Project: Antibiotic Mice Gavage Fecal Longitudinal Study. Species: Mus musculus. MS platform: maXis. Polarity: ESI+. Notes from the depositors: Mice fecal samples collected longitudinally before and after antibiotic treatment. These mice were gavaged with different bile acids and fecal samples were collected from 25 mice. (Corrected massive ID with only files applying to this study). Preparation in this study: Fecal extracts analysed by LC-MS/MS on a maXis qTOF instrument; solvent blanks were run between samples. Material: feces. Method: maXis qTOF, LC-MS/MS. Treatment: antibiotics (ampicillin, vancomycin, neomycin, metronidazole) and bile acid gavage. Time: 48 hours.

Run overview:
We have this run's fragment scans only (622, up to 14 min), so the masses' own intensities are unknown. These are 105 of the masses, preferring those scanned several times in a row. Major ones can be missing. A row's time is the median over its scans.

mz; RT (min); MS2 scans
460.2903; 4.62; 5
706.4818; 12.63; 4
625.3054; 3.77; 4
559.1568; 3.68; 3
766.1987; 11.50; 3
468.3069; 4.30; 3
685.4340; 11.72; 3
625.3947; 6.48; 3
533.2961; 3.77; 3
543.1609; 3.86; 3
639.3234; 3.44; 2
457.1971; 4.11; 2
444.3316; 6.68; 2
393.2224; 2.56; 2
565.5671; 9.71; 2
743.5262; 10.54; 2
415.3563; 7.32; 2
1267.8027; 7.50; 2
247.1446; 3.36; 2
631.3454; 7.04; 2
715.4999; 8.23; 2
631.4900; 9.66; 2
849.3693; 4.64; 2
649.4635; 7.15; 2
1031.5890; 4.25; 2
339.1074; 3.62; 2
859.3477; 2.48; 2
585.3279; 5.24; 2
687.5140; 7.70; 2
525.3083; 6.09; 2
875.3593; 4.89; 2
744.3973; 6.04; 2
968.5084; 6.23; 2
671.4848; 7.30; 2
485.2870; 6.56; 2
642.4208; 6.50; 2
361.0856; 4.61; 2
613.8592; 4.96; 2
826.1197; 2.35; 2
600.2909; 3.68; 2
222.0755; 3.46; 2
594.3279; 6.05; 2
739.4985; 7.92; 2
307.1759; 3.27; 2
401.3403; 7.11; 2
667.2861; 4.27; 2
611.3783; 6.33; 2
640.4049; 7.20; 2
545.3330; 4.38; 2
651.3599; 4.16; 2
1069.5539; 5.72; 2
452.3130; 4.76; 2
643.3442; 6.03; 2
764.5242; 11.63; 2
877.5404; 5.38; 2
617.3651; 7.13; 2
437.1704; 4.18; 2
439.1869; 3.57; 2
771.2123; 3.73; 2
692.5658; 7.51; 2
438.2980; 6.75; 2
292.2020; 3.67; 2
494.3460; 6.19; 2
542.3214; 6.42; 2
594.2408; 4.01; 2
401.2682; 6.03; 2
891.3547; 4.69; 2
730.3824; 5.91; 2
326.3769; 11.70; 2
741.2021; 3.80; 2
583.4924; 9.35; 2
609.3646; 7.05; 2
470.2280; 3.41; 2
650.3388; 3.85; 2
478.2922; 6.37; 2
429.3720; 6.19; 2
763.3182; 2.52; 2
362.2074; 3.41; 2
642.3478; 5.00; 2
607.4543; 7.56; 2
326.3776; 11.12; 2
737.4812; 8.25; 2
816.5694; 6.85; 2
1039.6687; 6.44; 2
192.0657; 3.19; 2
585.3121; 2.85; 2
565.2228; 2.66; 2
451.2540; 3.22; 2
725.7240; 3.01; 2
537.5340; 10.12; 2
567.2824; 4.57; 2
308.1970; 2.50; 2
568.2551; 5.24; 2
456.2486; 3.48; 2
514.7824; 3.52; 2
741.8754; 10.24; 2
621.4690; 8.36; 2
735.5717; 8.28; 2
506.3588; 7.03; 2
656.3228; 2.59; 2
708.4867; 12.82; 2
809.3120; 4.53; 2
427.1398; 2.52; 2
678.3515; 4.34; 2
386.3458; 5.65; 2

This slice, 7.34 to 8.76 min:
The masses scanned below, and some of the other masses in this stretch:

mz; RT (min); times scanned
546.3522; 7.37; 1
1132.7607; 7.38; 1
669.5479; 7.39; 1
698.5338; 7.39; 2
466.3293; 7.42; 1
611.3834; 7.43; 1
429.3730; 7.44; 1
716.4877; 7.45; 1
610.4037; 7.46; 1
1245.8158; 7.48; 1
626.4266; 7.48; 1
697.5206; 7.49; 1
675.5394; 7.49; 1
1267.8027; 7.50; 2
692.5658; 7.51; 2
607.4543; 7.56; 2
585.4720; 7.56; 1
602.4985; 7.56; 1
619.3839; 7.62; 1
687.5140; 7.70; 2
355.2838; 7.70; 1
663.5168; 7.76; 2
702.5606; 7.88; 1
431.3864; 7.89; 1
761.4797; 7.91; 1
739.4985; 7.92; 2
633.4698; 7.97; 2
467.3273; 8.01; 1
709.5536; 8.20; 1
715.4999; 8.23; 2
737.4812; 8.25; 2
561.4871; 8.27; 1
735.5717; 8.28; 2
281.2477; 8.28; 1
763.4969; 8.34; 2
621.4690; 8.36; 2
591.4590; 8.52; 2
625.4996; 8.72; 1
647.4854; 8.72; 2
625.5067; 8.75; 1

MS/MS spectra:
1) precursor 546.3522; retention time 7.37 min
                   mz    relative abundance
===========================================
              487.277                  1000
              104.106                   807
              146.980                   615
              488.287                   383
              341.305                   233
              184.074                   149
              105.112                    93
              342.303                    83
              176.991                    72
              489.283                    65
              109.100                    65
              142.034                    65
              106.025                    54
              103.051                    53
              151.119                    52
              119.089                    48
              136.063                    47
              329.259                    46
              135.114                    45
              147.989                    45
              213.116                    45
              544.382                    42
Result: A weak lead: LPC 18:0, C26H54NO7P, [M+Na]+.
Fragment ions:
m/z 104.106 C5H14NO+
m/z 176.991 C3H7NaO5P+
m/z 341.305 C21H41O3+
m/z 487.277 C23H45NaO7P+ (C3H9N lost)

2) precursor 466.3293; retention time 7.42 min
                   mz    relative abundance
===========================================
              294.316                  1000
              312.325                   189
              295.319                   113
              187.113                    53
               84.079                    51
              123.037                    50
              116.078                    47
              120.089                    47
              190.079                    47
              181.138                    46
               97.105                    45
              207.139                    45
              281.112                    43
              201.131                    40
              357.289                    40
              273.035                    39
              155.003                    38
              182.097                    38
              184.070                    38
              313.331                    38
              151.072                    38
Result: A weak lead: LPE O-18:1, C23H48NO6P, [M+H]+. A better scan would help confirm this.
Fragment ions:
m/z 294.316 C20H40N+
m/z 312.325 C20H42NO+

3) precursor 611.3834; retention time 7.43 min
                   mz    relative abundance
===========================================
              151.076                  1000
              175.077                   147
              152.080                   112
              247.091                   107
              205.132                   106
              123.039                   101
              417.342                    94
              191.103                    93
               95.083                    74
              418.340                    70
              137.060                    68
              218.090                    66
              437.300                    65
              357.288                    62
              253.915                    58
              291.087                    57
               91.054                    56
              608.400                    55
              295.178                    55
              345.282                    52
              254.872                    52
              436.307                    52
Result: Small ions: 151.076 C9H11O2+, 137.060 C8H9O2+, 91.054 C7H7+.

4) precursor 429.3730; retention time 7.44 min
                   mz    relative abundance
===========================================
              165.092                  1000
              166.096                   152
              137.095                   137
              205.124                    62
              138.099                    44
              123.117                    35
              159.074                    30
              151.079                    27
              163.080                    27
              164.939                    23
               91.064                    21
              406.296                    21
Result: Ion formula probably C29H49O2+. A better scan would help confirm this.
Fragment ions:
m/z 137.095 C9H13O+
m/z 165.092 C10H13O2+

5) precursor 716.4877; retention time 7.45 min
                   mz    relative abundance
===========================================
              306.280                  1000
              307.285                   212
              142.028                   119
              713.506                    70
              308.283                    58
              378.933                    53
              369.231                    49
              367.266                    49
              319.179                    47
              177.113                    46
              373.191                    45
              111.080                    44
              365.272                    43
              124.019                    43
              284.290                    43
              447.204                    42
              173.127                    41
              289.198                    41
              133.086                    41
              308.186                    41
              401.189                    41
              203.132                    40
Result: Ion formula probably C38H71NO9P+. A better scan would help confirm this.

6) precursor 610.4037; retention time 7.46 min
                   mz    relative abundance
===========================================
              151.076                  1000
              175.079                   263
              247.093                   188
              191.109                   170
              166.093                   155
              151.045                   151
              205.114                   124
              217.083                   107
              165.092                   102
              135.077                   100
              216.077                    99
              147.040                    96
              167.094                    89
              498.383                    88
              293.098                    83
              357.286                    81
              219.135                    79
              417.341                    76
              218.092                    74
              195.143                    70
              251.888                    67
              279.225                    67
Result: Ion formula probably C32H56N3O8+. A better scan would help confirm this.
Fragment ions:
m/z 135.077 C4H11N2O3+
m/z 147.040 C4H7N2O4+
m/z 151.076 C9H11O2+
m/z 165.092 C10H13O2+
m/z 216.077 C11H10N3O2+
m/z 218.092 C11H12N3O2+
m/z 293.098 C10H17N2O8+

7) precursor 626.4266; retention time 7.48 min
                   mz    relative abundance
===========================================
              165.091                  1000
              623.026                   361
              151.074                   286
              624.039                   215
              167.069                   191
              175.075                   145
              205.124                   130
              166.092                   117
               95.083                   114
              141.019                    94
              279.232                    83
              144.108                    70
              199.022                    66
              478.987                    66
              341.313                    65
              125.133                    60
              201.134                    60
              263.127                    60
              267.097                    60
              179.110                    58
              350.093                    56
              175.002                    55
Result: Ion formula probably C34H60NO9+.
Fragment ions:
m/z 141.019 C6H5O4+
m/z 151.074 C9H11O2+
m/z 165.091 C10H13O2+
m/z 167.069 C9H11O3+
m/z 175.075 C11H11O2+
m/z 263.127 C15H19O4+
m/z 279.232 C18H31O2+

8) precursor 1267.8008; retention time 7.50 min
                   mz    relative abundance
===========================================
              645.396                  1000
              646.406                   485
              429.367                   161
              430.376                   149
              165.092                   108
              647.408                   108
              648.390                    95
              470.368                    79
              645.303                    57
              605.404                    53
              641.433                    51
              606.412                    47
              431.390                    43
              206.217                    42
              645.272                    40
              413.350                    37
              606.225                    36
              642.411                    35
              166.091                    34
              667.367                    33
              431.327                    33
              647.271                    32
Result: Ion formula probably C70H116NaO18+. Much of the strong signal is not assigned to this ion.

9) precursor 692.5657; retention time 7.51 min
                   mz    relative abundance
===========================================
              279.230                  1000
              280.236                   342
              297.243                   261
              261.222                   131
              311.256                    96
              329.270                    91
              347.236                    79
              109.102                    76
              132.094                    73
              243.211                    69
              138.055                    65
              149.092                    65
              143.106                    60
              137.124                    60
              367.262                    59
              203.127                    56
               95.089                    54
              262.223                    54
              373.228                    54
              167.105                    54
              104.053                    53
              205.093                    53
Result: Small ions: 149.092 C5H13N2O3+, 143.106 C8H15O2+, 138.055 C7H8NO2+.

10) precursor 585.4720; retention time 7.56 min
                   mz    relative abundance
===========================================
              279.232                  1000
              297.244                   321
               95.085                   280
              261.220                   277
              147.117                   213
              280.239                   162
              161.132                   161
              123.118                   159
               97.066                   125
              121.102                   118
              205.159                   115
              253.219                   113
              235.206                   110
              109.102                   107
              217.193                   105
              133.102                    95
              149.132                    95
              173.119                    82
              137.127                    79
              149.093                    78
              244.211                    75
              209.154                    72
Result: Ion formula probably C34H65O7+.
Fragment ions:
m/z 95.085 C7H11+
m/z 109.102 C8H13+
m/z 121.102 C9H13+
m/z 133.102 C10H13+
m/z 147.117 C11H15+
m/z 149.132 C11H17+
m/z 161.132 C12H17+
m/z 205.159 C14H21O+
m/z 209.154 C13H21O2+
m/z 261.220 C18H29O+
m/z 279.232 C18H31O2+

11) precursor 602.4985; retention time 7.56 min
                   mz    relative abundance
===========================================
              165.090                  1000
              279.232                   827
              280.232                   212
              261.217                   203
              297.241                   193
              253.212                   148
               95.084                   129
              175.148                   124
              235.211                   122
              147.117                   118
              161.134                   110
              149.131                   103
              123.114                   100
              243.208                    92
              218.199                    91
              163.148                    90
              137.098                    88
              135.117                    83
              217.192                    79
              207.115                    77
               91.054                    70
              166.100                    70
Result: Ion formula probably C34H68NO7+. Another ion of the same compound would help confirm this.
Fragment ions:
m/z 91.054 C7H7+
m/z 135.117 C10H15+
m/z 147.117 C11H15+
m/z 163.148 C12H19+
m/z 165.090 C10H13O2+
m/z 175.148 C13H19+
m/z 279.232 C18H31O2+
m/z 297.241 C18H33O3+

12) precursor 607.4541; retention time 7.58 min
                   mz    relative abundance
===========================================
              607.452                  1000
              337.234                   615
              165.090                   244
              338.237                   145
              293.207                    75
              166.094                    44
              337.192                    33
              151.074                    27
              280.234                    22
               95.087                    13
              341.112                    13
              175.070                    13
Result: Ion formula probably C34H64NaO7+.
Fragment ions:
m/z 151.074 C9H11O2+
m/z 165.090 C10H13O2+
m/z 293.207 C16H30NaO3+
m/z 337.234 C18H34NaO4+
m/z 607.452 precursor

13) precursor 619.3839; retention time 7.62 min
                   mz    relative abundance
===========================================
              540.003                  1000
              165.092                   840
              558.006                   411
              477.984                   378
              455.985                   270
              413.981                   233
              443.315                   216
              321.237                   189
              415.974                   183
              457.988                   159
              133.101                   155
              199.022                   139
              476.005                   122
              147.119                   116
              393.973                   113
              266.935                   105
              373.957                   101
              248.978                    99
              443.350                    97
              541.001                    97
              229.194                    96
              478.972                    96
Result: Ion formula probably C35H55O9+. Much of the strong signal is not assigned to this ion.

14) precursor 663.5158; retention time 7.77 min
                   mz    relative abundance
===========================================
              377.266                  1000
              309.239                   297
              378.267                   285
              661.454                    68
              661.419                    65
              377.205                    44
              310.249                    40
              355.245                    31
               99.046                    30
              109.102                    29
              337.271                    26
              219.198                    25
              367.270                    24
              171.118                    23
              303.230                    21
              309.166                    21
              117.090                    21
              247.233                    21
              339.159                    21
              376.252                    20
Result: Ion formula probably C38H72NaO7+.
Fragment ions:
m/z 309.239 C17H34NaO3+
m/z 377.266 C21H38NaO4+

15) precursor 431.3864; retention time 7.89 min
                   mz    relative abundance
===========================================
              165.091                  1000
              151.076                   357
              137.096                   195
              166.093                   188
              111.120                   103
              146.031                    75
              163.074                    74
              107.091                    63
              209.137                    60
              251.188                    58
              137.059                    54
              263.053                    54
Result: [M+H]+ of C29H50O2; a weak lead is alpha-Tocopherol, Cc1c(C)c2c(c(C)c1O)CCC(C)(CCCC(C)CCCC(C)CCCC(C)C)O2 or something close to it. A better scan would help confirm this.
Candidates for C29H50O2 [M+H]+, with the chance of each:
17% alpha-Tocopherol, Cc1c(C)c2c(c(C)c1O)CCC(C)(CCCC(C)CCCC(C)CCCC(C)C)O2
83% other
Fragment ions:
m/z 137.059 C8H9O2+
m/z 137.096 C9H13O+
m/z 163.074 C10H11O2+
m/z 165.091 C10H13O2+

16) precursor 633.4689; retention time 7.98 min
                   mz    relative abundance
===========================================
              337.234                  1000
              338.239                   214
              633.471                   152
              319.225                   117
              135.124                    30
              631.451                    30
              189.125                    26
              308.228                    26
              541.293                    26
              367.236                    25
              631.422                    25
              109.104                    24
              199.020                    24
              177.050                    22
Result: Ion formula probably C36H66NaO7+. A better scan would help confirm this.
Fragment ions:
m/z 319.225 C20H31O3+
m/z 337.234 C18H34NaO4+
m/z 633.471 precursor

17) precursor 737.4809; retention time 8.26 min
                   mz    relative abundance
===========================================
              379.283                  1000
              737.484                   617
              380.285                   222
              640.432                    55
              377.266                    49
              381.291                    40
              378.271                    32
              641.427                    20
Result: C40H66N4NaO7+; most likely C40H66N4O7 as [M+Na]+. No structure assigned. Another ion of the same compound would help confirm this.
Fragment ions:
m/z 640.432 C37H58N3O6+ (C3H8NNaO lost)
m/z 737.484 precursor

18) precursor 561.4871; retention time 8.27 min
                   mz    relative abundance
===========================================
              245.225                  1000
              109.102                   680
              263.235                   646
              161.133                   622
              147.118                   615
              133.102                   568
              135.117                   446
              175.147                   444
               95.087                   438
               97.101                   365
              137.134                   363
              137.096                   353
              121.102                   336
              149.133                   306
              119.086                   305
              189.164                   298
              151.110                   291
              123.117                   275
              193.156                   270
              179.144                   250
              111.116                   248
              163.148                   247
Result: Composition C36H65O4+; not identified further. A better scan would help confirm this.
Fragment ions:
m/z 97.101 C7H13+
m/z 109.102 C8H13+
m/z 111.116 C8H15+
m/z 119.086 C9H11+
m/z 123.117 C9H15+
m/z 133.102 C10H13+
m/z 135.117 C10H15+
m/z 137.096 C9H13O+
m/z 149.133 C11H17+
m/z 161.133 C12H17+
m/z 163.148 C12H19+
m/z 175.147 C13H19+
m/z 189.164 C14H21+
m/z 245.225 C18H29+

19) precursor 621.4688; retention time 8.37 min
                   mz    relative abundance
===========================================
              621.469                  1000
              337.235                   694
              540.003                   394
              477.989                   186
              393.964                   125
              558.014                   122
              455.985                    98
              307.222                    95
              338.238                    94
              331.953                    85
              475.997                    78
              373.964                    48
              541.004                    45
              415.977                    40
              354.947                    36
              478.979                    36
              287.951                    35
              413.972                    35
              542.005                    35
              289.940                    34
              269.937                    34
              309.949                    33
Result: Ion formula probably C35H66NaO7+. A better scan would help confirm this.

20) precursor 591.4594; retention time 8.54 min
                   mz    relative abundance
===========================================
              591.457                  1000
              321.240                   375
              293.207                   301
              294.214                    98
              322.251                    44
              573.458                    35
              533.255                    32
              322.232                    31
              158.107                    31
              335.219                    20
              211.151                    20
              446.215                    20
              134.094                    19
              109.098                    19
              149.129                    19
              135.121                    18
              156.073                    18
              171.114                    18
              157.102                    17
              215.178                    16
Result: Ion formula probably C34H64NaO6+. A better scan would help confirm this.
Fragment ions:
m/z 157.102 C12H13+
m/z 293.207 C16H30NaO3+
m/z 321.240 C18H34NaO3+
m/z 322.251 C20H34O3+•
m/z 335.219 C18H32NaO4+
m/z 591.457 precursor

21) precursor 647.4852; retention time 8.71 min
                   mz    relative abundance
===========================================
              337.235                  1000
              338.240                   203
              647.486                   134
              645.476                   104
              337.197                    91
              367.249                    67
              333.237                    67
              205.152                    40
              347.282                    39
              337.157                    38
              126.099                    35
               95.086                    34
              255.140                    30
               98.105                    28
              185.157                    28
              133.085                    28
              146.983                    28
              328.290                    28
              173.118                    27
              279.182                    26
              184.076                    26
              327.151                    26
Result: C37H68NaO7+; most likely C37H68O7 as [M+Na]+. No structure assigned. Another ion of the same compound would help confirm this.
Fragment ions:
m/z 337.197 C17H30NaO5+
m/z 337.235 C18H34NaO4+
m/z 367.249 C21H35O5+
m/z 647.486 precursor

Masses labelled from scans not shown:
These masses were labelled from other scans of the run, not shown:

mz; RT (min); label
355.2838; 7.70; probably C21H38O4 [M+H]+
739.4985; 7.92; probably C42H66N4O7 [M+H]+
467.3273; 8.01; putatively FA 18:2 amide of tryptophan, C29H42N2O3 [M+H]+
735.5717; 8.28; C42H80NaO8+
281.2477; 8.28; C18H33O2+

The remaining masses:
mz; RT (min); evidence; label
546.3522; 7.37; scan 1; tentatively LPC 18:0, C26H54NO7P [M+Na]+
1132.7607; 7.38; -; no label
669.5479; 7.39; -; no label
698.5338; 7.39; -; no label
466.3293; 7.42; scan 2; tentatively LPE O-18:1, C23H48NO6P [M+H]+
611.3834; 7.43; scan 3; no label
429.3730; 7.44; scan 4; tentatively C29H49O2+
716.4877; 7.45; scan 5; tentatively C38H71NO9P+
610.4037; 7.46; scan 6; tentatively C32H56N3O8+
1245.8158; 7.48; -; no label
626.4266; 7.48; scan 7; tentatively C34H60NO9+
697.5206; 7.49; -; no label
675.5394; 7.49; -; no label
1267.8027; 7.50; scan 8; tentatively C70H116NaO18+ (the spectrum may be mixed)
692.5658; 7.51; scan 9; no label
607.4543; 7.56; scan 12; tentatively C34H64NaO7+
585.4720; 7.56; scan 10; tentatively C34H65O7+
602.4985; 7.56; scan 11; tentatively C34H68NO7+
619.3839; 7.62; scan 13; tentatively C35H55O9+ (the spectrum may be mixed)
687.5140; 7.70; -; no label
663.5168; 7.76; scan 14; tentatively C38H72NaO7+
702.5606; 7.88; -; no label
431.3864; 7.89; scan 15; tentatively alpha-Tocopherol or an isomer, C29H50O2 [M+H]+
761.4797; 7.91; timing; probably [M+Na]+ of the molecule that gives 739.4985 (C42H66N4O7)
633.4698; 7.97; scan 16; tentatively C36H66NaO7+
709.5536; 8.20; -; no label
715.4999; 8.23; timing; probably [M+H]+ of the molecule that gives 737.4812 (C40H66N4O7)
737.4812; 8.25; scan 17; probably C40H66N4O7 [M+Na]+
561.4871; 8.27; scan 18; probably C36H65O4+
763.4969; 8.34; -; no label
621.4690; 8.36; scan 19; tentatively C35H66NaO7+
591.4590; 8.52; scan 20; tentatively C34H64NaO6+
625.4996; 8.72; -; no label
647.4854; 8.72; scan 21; probably C37H68O7 [M+Na]+
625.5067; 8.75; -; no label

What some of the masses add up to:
- At 7.92 min, 2 masses probably come from one molecule, C42H66N4O7: 739.4985 [M+H]+ and 761.4797 [M+Na]+.
- At 8.25 min, 2 masses probably come from one molecule, C40H66N4O7: 737.4812 [M+Na]+ and 715.4999 [M+H]+.